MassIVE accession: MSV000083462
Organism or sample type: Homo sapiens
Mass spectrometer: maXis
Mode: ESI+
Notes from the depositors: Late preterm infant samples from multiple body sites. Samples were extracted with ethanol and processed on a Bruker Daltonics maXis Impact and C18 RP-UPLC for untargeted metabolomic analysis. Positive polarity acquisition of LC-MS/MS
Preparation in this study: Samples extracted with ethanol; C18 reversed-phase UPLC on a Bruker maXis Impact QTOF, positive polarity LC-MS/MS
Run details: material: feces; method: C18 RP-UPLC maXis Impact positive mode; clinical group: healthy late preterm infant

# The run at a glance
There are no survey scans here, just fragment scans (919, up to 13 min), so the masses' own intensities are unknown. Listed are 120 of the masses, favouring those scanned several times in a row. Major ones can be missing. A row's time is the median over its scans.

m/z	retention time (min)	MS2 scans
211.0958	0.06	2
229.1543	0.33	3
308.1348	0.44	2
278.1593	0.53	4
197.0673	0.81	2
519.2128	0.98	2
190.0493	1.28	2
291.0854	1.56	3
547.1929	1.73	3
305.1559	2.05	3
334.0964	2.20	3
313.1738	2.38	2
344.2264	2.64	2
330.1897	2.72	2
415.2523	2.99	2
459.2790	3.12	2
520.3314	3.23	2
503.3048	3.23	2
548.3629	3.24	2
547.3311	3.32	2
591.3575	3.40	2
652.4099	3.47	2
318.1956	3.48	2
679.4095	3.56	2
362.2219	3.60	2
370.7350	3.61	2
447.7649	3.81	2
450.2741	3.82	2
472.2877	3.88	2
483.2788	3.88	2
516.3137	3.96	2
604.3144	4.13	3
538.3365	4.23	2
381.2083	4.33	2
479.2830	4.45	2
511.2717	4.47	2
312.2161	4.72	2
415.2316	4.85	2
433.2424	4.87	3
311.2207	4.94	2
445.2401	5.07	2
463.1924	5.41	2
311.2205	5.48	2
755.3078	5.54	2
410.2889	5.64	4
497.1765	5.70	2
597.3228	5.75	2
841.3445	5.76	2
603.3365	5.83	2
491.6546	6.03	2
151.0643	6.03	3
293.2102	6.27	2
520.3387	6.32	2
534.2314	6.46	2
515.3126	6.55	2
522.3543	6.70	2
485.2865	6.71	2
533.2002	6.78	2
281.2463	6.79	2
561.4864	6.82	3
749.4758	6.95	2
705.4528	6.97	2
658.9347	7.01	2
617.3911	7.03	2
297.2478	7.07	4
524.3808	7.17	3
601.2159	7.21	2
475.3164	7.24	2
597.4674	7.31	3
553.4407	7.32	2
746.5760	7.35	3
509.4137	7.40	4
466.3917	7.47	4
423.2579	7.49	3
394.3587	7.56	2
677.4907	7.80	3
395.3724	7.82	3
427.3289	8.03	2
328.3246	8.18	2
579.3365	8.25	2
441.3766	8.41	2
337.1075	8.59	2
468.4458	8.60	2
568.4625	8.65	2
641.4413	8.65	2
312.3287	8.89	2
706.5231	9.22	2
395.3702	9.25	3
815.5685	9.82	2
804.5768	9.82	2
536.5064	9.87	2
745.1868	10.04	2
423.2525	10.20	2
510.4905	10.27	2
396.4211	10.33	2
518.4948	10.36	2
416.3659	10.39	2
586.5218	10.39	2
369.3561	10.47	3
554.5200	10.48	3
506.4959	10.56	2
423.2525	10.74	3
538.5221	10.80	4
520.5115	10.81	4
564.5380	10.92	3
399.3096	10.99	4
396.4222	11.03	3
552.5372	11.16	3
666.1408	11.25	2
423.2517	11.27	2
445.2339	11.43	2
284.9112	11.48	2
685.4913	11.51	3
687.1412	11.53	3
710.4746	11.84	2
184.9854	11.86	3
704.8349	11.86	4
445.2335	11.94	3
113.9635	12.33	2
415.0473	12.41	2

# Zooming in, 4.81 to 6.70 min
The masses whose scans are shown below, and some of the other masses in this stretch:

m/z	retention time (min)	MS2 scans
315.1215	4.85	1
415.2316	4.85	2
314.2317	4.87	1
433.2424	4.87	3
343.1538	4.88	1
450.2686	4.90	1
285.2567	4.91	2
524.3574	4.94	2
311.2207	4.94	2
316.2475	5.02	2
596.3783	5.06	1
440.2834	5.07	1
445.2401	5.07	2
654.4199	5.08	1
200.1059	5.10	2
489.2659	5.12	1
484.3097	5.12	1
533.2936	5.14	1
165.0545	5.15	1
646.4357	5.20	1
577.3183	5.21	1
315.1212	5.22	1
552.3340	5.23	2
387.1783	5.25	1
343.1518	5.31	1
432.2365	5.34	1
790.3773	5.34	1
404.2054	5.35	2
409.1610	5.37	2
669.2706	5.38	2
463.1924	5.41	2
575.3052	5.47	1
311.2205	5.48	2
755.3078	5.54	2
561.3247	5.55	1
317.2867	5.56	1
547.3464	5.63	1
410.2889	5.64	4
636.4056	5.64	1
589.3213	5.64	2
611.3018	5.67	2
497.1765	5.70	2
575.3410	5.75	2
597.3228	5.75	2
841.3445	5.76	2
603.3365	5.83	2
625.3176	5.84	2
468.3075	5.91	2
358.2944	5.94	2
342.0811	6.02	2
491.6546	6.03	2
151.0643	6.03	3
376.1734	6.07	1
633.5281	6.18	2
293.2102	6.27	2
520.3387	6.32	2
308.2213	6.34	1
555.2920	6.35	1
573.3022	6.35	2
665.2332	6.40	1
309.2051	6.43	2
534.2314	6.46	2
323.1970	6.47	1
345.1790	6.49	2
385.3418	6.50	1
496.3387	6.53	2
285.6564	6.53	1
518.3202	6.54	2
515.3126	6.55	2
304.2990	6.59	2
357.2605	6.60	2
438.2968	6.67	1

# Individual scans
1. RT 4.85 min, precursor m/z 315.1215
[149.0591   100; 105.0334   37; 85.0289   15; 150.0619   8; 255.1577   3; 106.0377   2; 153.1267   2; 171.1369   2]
[M+H]+ of C18H18O5; best candidate, uncertain: Diethylene glycol dibenzoate, O=C(OCCOCCOC(=O)c1ccccc1)c1ccccc1. (p = 0.55).
Candidates for C18H18O5 [M+H]+, with the chance of each:
Diethylene glycol dibenzoate, O=C(OCCOCCOC(=O)c1ccccc1)c1ccccc1: 55%
something else: 45%
Peaks:
m/z 149.0591 C9H9O2+ loss of C9H10O3
m/z 105.0334 C7H5O+
m/z 85.0289 C4H5O2+

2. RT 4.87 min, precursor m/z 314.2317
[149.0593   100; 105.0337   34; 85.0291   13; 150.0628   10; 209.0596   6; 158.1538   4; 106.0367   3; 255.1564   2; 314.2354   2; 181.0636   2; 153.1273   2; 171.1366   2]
Composition C17H32NO4+; not identified further. This scan alone may not settle the call. (p = 0.91).
Peaks:
m/z 314.2354 precursor
m/z 158.1538 C9H20NO+ loss of C8H12O3
m/z 149.0593 C9H9O2+
m/z 105.0337 C7H5O+
m/z 85.0291 C4H5O2+

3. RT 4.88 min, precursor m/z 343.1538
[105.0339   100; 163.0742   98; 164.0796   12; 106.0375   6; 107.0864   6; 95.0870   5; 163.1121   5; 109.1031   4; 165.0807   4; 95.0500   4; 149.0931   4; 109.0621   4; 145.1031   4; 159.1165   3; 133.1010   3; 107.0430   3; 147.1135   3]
Composition C20H23O5+; not identified further. This scan alone may not settle the call. (p = 0.95).
Peaks:
m/z 163.1121 C11H15O+ loss of C9H8O4
m/z 163.0742 C10H11O2+ loss of C10H12O3
m/z 105.0339 C7H5O+

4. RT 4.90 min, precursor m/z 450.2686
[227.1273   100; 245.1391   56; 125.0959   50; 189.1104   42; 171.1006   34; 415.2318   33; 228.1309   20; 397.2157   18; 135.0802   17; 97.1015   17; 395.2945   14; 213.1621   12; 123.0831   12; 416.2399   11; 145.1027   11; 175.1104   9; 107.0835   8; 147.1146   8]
Best ion formula, uncertain: C21H40NO9+.
Peaks:
m/z 416.2399 C21H36O8+•
m/z 415.2318 C21H35O8+ loss of H2O + NH3
m/z 227.1273 C12H19O4+
m/z 171.1006 C9H15O3+
m/z 135.0802 C9H11O+
m/z 125.0959 C8H13O+
m/z 97.1015 C7H13+

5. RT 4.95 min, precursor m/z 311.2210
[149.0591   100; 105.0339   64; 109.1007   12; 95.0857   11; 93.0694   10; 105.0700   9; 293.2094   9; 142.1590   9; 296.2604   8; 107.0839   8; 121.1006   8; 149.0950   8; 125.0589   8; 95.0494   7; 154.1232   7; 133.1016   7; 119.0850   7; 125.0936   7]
Composition C18H31O4+; not identified further. This scan alone may not settle the call. (p = 0.97).
Peaks:
m/z 293.2094 C18H29O3+ loss of H2O
m/z 149.0950 C10H13O+ loss of C8H18O3
m/z 149.0591 C9H9O2+
m/z 133.1016 C10H13+ loss of C8H18O4
m/z 125.0589 C7H9O2+ loss of C11H22O2
m/z 121.1006 C9H13+ loss of C9H18O4
m/z 119.0850 C9H11+ loss of C9H20O4
m/z 109.1007 C8H13+
m/z 105.0700 C8H9+
m/z 105.0339 C7H5O+
m/z 95.0857 C7H11+
m/z 95.0494 C6H7O+
m/z 93.0694 C7H9+

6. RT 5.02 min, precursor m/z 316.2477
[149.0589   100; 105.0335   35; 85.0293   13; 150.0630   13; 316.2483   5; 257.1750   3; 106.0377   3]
Best ion formula, uncertain: C17H34NO4+. (p = 0.69).
Peaks:
m/z 316.2483 precursor
m/z 149.0589 C9H9O2+
m/z 105.0335 C7H5O+

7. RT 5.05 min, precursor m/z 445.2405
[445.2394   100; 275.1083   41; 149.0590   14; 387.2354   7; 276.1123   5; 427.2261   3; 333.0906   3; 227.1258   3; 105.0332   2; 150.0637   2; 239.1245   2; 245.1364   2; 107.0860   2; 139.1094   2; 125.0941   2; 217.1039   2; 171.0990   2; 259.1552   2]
Best ion formula, uncertain: C20H38NaO9+. This ion alone may not settle the call.

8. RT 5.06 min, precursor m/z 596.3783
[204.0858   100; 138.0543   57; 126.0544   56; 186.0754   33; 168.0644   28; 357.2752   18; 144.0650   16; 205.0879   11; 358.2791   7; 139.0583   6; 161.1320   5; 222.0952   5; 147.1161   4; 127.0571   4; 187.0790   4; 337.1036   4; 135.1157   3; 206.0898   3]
[M+H]+ of C32H53NO9; a weak lead is CC(=O)NC1C(OC2CC3C4CCC(C(C)CCC(=O)O)C4(C)CCC3C3(C)CCC(O)CC23)OC(CO)C(O)C1O or something close to it. (p = 0.52). Likely class: Steroids and steroid derivatives.
Candidates for C32H53NO9 [M+H]+, with the chance of each:
CC(=O)NC1C(OC2CC3C4CCC(C(C)CCC(=O)O)C4(C)CCC3C3(C)CCC(O)CC23)OC(CO)C(O)C1O: 11%
CC(=O)NC1C(OC2CCC3(C)C(C2)CC(O)C2C3CCC3(C)C(C(C)CCC(=O)O)CCC23)OC(CO)C(O)C1O: 8%
CC(=O)NC1C(OC2CC3CC(O)CCC3(C)C3CCC4(C)C(C(C)CCC(=O)O)CCC4C23)OC(CO)C(O)C1O: 5%
CC(=O)NC1C(OC2CCC3(C)C(CCC4C3CC(O)C3(C)C(C(C)CCC(=O)O)CCC43)C2)OC(CO)C(O)C1O: 5%
CC(=O)NC1C(OC2CCC3(C)C(C2)C(O)CC2C4CCC(C(C)CCC(=O)O)C4(C)CCC23)OC(CO)C(O)C1O: 4%
something else: 67%
Peaks:
m/z 204.0858 C8H14NO5+
m/z 186.0754 C8H12NO4+
m/z 168.0644 C8H10NO3+
m/z 161.1320 C12H17+
m/z 147.1161 C11H15+
m/z 144.0650 C6H10NO3+
m/z 138.0543 C7H8NO2+
m/z 126.0544 C6H8NO2+

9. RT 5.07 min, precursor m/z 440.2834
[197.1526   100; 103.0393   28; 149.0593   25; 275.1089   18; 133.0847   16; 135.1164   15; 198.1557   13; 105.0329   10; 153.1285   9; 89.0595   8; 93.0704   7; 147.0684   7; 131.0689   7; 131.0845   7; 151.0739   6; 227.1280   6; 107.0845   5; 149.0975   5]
C20H42NO9+; most likely C20H38O9 as [M+NH4]+. No structure assigned. This scan alone may not settle the call. (p = 0.74).
Peaks:
m/z 227.1280 C12H19O4+
m/z 197.1526 C12H21O2+
m/z 149.0593 C9H9O2+
m/z 135.1164 C10H15+
m/z 133.0847 C6H13O3+
m/z 131.0845 C10H11+
m/z 107.0845 C8H11+
m/z 105.0329 C7H5O+
m/z 103.0393 C4H7O3+
m/z 93.0704 C7H9+
m/z 89.0595 C4H9O2+

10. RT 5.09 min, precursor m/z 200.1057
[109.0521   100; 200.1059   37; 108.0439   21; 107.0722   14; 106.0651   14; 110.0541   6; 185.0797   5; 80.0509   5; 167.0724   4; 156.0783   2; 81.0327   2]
[M+H]+ of C13H13NO; a weak lead is 3-(4-methylanilino)phenol, Cc1ccc(Nc2cccc(O)c2)cc1 or something close to it. (p = 0.50). Likely class: Benzene and substituted derivatives.
Peaks:
m/z 200.1059 precursor
m/z 109.0521 C6H7NO+•
m/z 108.0439 C6H6NO+ loss of C7H8
m/z 107.0722 C7H9N+•
m/z 106.0651 C7H8N+ loss of C6H6O

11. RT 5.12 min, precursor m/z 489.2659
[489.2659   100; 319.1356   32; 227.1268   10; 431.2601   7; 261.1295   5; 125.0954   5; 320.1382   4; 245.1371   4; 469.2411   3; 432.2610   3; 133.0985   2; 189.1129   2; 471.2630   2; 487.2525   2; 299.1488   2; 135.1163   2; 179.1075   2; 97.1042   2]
C22H42NaO10+; most likely C22H42O10 as [M+Na]+. No structure assigned. (p = 0.72).
Peaks:
m/z 489.2659 precursor
m/z 431.2601 C20H40NaO8+ loss of C2H2O2
m/z 319.1356 C12H24NaO8+ loss of C10H18O2
m/z 261.1295 C10H22NaO6+
m/z 245.1371 C12H21O5+
m/z 227.1268 C12H19O4+
m/z 135.1163 C10H15+
m/z 125.0954 C8H13O+

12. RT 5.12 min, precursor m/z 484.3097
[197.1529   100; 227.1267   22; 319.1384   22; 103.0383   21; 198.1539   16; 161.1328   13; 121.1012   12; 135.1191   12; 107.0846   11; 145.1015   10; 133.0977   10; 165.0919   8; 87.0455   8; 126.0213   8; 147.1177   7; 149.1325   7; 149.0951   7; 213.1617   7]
Comes out with scan 11, and together they fit one molecule, C22H42O10, as [M+Na]+ there and [M+NH4]+ here. So this ion is probably C22H46NO10+.
Peaks:
m/z 227.1267 C12H19O4+
m/z 197.1529 C12H21O2+
m/z 161.1328 C12H17+
m/z 149.1325 C11H17+
m/z 149.0951 C10H13O+
m/z 145.1015 C11H13+
m/z 121.1012 C9H13+
m/z 107.0846 C8H11+
m/z 103.0383 C4H7O3+

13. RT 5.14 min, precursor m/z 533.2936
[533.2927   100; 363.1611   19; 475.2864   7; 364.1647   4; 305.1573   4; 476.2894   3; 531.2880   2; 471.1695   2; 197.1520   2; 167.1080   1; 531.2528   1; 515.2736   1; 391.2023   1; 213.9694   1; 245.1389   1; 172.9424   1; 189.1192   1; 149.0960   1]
Best ion formula, uncertain: C24H46NaO11+. This ion alone may not settle the call. (p = 0.62).
Peaks:
m/z 533.2927 precursor
m/z 475.2864 C22H44NaO9+ loss of C2H2O2
m/z 363.1611 C14H28NaO9+ loss of C10H18O2
m/z 305.1573 C12H26NaO7+
m/z 245.1389 C12H21O5+
m/z 149.0960 C10H13O+

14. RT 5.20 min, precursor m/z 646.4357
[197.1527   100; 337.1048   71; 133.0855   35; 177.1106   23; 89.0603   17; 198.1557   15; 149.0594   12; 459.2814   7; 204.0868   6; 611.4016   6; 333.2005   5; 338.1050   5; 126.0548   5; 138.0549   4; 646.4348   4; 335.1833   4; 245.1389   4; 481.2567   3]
Best ion formula, uncertain: C30H64NO13+. (p = 0.60).
Peaks:
m/z 646.4348 precursor
m/z 611.4016 C30H59O12+ loss of H2O + NH3
m/z 204.0868 C8H14NO5+
m/z 197.1527 C12H21O2+
m/z 149.0594 C9H9O2+
m/z 133.0855 C6H13O3+
m/z 89.0603 C4H9O2+

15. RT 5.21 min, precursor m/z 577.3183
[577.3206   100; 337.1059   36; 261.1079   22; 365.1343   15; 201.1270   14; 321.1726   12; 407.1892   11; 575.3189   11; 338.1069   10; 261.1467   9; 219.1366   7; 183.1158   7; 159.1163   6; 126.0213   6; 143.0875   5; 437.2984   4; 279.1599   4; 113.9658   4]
Composition C26H50NaO12+; not identified further. This ion alone may not settle the call.

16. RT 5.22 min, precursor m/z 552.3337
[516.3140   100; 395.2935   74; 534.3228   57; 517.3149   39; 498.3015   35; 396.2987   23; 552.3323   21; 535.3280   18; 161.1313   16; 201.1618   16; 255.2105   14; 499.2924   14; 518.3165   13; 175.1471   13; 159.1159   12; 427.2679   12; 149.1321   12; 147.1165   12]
C30H50NO6S+; most likely C30H49NO6S as [M+H]+. No structure assigned. (p = 0.70).
Peaks:
m/z 552.3323 precursor
m/z 534.3228 C30H48NO5S+ loss of H2O
m/z 516.3140 C30H46NO4S+ loss of 2 H2O
m/z 498.3015 C30H44NO3S+ loss of 3 H2O
m/z 395.2935 C27H39O2+
m/z 255.2105 C19H27+
m/z 175.1471 C13H19+
m/z 161.1313 C12H17+
m/z 159.1159 C12H15+
m/z 149.1321 C11H17+
m/z 147.1165 C11H15+

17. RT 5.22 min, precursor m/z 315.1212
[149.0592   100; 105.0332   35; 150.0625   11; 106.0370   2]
[M+H]+ of C18H18O5; best candidate, uncertain: Diethylene glycol dibenzoate, O=C(OCCOCCOC(=O)c1ccccc1)c1ccccc1. (p = 0.56).
Candidates for C18H18O5 [M+H]+, with the chance of each:
Diethylene glycol dibenzoate, O=C(OCCOCCOC(=O)c1ccccc1)c1ccccc1: 56%
something else: 44%
Peaks:
m/z 149.0592 C9H9O2+ loss of C9H10O3
m/z 105.0332 C7H5O+

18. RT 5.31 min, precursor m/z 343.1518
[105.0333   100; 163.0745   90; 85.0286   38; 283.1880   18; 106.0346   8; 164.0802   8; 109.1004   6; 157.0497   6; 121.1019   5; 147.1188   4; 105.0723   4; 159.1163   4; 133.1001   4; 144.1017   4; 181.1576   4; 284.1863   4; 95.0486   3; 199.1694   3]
[M+H]+ of C20H22O5; a weak lead is Di(propylene glycol) dibenzoate, CC(COCC(C)OC(=O)c1ccccc1)OC(=O)c1ccccc1 or something close to it. This scan alone may not settle the call. (p = 0.61).
Candidates for C20H22O5 [M+H]+, with the chance of each:
Di(propylene glycol) dibenzoate, CC(COCC(C)OC(=O)c1ccccc1)OC(=O)c1ccccc1: 40%
2-(2-benzoyloxypropoxy)propyl benzoate, CC(COC(=O)c1ccccc1)OCC(C)OC(=O)c1ccccc1: 9%
3-(3-benzoyloxypropoxy)propyl benzoate, O=C(OCCCOCCCOC(=O)c1ccccc1)c1ccccc1: 7%
3-(2-benzoyloxypropoxy)propyl benzoate, CC(COCCCOC(=O)c1ccccc1)OC(=O)c1ccccc1: 3%
something else: 41%
Peaks:
m/z 163.0745 C10H11O2+ loss of C10H12O3
m/z 159.1163 C12H15+ loss of C8H8O5
m/z 157.0497 C7H9O4+ loss of C13H14O
m/z 133.1001 C10H13+
m/z 121.1019 C9H13+
m/z 109.1004 C8H13+
m/z 105.0333 C7H5O+
m/z 85.0286 C4H5O2+

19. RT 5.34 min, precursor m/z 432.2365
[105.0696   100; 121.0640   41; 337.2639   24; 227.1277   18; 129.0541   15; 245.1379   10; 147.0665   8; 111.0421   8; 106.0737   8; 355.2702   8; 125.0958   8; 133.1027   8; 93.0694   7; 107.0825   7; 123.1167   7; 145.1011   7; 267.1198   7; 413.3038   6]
Best ion formula, uncertain: C24H34NO6+. (p = 0.54).
Peaks:
m/z 245.1379 C12H21O5+ loss of C12H13NO
m/z 227.1277 C12H19O4+
m/z 145.1011 C11H13+
m/z 129.0541 C6H9O3+
m/z 125.0958 C8H13O+
m/z 123.1167 C9H15+
m/z 121.0640 C8H9O+
m/z 105.0696 C8H9+
m/z 93.0694 C7H9+

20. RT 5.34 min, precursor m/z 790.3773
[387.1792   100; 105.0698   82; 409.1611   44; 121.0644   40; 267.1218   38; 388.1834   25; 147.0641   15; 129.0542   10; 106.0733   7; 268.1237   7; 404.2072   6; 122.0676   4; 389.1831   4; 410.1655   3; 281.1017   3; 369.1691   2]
C44H56NO12+; most likely C22H26O6 as [2M+NH4]+. No structure assigned. This ion alone may not settle the call. (p = 0.81).
Peaks:
m/z 404.2072 C22H30NO6+
m/z 387.1792 C22H27O6+
m/z 267.1218 C14H19O5+
m/z 147.0641 C6H11O4+
m/z 129.0542 C6H9O3+
m/z 121.0644 C8H9O+
m/z 105.0698 C8H9+

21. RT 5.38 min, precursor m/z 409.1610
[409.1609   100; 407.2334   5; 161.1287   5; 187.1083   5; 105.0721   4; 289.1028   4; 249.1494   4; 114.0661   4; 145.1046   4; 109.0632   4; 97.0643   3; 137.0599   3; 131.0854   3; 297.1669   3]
Elutes with scan 20, and together they fit one molecule, C22H26O6, as [2M+NH4]+ there and [M+Na]+ here. So this ion is probably C22H26NaO6+.

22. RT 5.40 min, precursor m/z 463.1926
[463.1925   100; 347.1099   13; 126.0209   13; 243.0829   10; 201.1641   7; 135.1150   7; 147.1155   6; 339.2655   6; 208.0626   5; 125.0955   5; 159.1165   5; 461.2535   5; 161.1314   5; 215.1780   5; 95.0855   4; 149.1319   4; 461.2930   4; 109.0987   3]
Best ion formula, uncertain: C22H32NaO9+. This scan alone may not settle the call. (p = 0.79).
Peaks:
m/z 463.1925 precursor
m/z 347.1099 C16H20NaO7+ loss of C6H12O2
m/z 243.0829 C9H16NaO6+
m/z 201.1641 C15H21+
m/z 161.1314 C12H17+
m/z 159.1165 C12H15+
m/z 149.1319 C11H17+
m/z 125.0955 C8H13O+
m/z 95.0855 C7H11+

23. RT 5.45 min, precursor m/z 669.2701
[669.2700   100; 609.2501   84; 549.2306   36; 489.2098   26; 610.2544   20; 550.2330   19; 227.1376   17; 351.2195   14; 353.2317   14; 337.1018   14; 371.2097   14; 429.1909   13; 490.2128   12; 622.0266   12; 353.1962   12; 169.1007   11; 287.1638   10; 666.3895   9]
Tentative formulas, best first: C27H45N2O17+, score 0.27. Neutral losses: C2H4O2 to 609.2501. Fragments with one fitting formula: 169.1007 C13H13+.

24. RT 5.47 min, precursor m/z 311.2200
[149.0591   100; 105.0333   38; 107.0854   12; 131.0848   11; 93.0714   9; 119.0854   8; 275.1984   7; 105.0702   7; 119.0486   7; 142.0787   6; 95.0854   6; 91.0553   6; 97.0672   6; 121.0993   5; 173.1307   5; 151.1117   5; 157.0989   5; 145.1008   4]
Composition C18H31O4+; not identified further. This scan alone may not settle the call. (p = 0.95).
Peaks:
m/z 151.1117 C10H15O+ loss of C8H16O3
m/z 149.0591 C9H9O2+
m/z 145.1008 C11H13+
m/z 131.0848 C10H11+
m/z 119.0854 C9H11+ loss of C9H20O4
m/z 119.0486 C8H7O+
m/z 107.0854 C8H11+
m/z 105.0702 C8H9+
m/z 105.0333 C7H5O+
m/z 95.0854 C7H11+

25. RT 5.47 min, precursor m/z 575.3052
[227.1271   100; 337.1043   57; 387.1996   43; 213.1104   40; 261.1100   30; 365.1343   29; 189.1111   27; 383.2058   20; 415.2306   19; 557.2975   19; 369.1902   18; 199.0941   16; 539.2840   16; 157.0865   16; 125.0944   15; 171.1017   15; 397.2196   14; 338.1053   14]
Best ion formula, uncertain: C28H47O12+.
Peaks:
m/z 539.2840 C28H43O10+ loss of 2 H2O
m/z 415.2306 C21H35O8+ loss of C7H12O4
m/z 397.2196 C21H33O7+ loss of C7H14O5
m/z 387.1996 C19H31O8+ loss of C9H16O4
m/z 383.2058 C20H31O7+ loss of C8H16O5
m/z 369.1902 C19H29O7+
m/z 227.1271 C12H19O4+
m/z 189.1111 C9H17O4+
m/z 171.1017 C9H15O3+
m/z 157.0865 C8H13O3+

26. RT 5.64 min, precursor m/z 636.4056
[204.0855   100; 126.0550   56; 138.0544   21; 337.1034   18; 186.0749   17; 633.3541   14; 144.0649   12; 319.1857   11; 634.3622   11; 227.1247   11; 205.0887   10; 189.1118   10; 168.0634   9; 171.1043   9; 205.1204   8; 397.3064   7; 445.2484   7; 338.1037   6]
Fragments with one fitting formula: 144.0649 C6H10NO3+, 126.0550 C6H8NO2+.

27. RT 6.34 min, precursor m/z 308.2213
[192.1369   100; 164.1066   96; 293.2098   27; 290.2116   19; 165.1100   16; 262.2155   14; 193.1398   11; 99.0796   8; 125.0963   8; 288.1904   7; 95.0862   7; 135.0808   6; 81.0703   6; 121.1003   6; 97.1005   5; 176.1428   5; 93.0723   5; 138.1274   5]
C18H30NO3+; most likely C18H29NO3 as [M+H]+. No structure assigned.

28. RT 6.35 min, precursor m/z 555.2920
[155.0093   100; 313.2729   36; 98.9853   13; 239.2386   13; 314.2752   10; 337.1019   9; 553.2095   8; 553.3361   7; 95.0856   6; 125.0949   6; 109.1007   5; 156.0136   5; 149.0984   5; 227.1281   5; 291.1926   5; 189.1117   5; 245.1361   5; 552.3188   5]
Best ion formula, uncertain: C25H48O11P+. This ion alone may not settle the call. (p = 0.80).
Peaks:
m/z 313.2729 C19H37O3+
m/z 227.1281 C12H19O4+
m/z 189.1117 C9H17O4+
m/z 155.0093 C3H8O5P+
m/z 109.1007 C8H13+
m/z 95.0856 C7H11+

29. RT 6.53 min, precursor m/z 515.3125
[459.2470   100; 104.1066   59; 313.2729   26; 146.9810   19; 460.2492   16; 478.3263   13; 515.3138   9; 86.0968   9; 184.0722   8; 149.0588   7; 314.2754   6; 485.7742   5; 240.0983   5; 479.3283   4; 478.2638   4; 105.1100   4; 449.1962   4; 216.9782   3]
Fragments with one fitting formula: 104.1066 C5H14NO+, 86.0968 C5H12N+. Commonly read as 104.1066 (choline), though other structures fit.

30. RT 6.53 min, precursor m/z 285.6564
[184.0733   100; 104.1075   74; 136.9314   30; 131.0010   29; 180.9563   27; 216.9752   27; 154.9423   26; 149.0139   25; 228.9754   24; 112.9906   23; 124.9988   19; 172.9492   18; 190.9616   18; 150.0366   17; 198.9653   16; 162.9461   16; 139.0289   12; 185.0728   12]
No confident match or formula.

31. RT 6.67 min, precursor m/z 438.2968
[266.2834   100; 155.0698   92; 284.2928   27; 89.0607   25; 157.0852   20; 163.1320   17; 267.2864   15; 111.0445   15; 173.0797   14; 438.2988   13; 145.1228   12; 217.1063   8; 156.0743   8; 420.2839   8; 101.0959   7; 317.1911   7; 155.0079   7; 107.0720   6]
A weak lead: LPE O-16:1, C21H44NO6P, [M+H]+. (p = 0.53).
Peaks:
m/z 438.2988 precursor
m/z 266.2834 C18H36N+ loss of C3H9O6P
m/z 163.1320 C8H19O3+
m/z 157.0852 C8H13O3+
m/z 155.0698 C8H11O3+
m/z 145.1228 C8H17O2+
m/z 111.0445 C6H7O2+
m/z 101.0959 C6H13O+

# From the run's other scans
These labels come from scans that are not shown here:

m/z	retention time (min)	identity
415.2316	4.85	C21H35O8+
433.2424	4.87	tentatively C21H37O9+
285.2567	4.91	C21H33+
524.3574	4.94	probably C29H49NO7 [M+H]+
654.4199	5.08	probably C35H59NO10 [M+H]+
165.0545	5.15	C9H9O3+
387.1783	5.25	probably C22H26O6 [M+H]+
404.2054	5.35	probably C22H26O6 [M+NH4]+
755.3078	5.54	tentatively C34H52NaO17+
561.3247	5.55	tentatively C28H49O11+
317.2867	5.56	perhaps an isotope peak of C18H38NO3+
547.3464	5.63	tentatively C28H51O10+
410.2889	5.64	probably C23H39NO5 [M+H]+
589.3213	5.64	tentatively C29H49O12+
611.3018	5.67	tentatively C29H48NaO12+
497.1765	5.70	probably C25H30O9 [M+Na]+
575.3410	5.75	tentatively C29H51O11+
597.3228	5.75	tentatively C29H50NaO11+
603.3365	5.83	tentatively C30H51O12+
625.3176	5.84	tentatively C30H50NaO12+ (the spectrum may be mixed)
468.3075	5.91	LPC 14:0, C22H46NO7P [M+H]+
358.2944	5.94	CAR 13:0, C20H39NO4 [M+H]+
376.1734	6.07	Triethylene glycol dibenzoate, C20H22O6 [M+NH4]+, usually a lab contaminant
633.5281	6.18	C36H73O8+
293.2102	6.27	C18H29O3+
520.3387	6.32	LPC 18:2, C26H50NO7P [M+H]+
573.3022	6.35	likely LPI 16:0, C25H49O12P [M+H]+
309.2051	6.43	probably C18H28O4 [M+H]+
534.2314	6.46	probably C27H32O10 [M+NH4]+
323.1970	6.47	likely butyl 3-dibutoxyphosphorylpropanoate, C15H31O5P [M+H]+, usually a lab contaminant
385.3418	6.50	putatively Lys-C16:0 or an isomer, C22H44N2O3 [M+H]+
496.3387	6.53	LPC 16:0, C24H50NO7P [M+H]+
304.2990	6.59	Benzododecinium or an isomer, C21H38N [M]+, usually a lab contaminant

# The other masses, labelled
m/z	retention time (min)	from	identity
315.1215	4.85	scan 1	tentatively Diethylene glycol dibenzoate, C18H18O5 [M+H]+, usually a lab contaminant
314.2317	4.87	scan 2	probably C17H32NO4+
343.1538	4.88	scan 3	probably C20H23O5+
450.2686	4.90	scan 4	tentatively C21H40NO9+
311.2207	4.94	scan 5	probably C18H31O4+
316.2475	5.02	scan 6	tentatively C17H34NO4+
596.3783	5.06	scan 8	tentatively CC(=O)NC1C(OC2CC3C4CCC(C(C)CCC(=O)O)C4(C)CCC3C3(C)CCC(O)CC23)OC(CO)C(O)C1O or an isomer, C32H53NO9 [M+H]+
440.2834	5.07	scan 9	probably C20H38O9 [M+NH4]+
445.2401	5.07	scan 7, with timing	probably [M+Na]+ of the molecule that gives 440.2834 (C20H38O9)
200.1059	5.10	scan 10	tentatively 3-(4-methylanilino)phenol or an isomer, C13H13NO [M+H]+
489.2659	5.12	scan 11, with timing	probably [M+Na]+ of the molecule that gives 484.3097 (C22H42O10)
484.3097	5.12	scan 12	probably C22H42O10 [M+NH4]+
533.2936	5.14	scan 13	tentatively C24H46NaO11+
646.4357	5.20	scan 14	tentatively C30H64NO13+
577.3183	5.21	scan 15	probably C26H50NaO12+
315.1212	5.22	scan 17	tentatively Diethylene glycol dibenzoate, C18H18O5 [M+H]+, usually a lab contaminant
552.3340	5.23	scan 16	probably C30H49NO6S [M+H]+
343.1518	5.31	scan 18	tentatively Di(propylene glycol) dibenzoate or an isomer, C20H22O5 [M+H]+, usually a lab contaminant
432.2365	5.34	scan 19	tentatively C24H34NO6+
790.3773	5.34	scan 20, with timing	probably [2M+NH4]+ of the molecule that gives 404.2054 (C22H26O6)
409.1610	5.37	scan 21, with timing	probably [M+Na]+ of the molecule that gives 404.2054 (C22H26O6)
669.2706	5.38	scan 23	not assigned
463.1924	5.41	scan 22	tentatively C22H32NaO9+
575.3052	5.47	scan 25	tentatively C28H47O12+
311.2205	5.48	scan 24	probably C18H31O4+
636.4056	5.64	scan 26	not assigned
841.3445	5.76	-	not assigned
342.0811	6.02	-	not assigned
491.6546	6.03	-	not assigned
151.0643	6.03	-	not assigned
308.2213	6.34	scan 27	probably C18H29NO3 [M+H]+
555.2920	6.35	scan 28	tentatively C25H48O11P+
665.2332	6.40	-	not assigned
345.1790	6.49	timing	probably [M+Na]+ of the molecule that gives 323.1970 (likely butyl 3-dibutoxyphosphorylpropanoate), usually a lab contaminant
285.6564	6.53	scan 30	not assigned
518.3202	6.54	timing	probably [M+Na]+ of the molecule that gives 496.3387 (LPC 16:0)
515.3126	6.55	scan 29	not assigned
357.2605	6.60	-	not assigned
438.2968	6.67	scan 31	tentatively LPE O-16:1, C21H44NO6P [M+H]+

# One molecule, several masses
- At 5.07 min, 2 masses probably come from one molecule, C20H38O9: 440.2834 [M+NH4]+ and 445.2401 [M+Na]+.
- At 5.12 min, 2 masses probably come from one molecule, C22H42O10: 484.3097 [M+NH4]+ and 489.2659 [M+Na]+.
- At 5.35 min, 3 masses probably come from one molecule, C22H26O6: 404.2054 [M+NH4]+, 409.1610 [M+Na]+ and 790.3773 [2M+NH4]+.
- At 6.47 min, 2 masses probably come from one molecule, likely butyl 3-dibutoxyphosphorylpropanoate (C15H31O5P), usually a lab contaminant: 323.1970 [M+H]+ and 345.1790 [M+Na]+.
- At 6.53 min, 2 masses probably come from one molecule, LPC 16:0 (C24H50NO7P): 496.3387 [M+H]+ and 518.3202 [M+Na]+.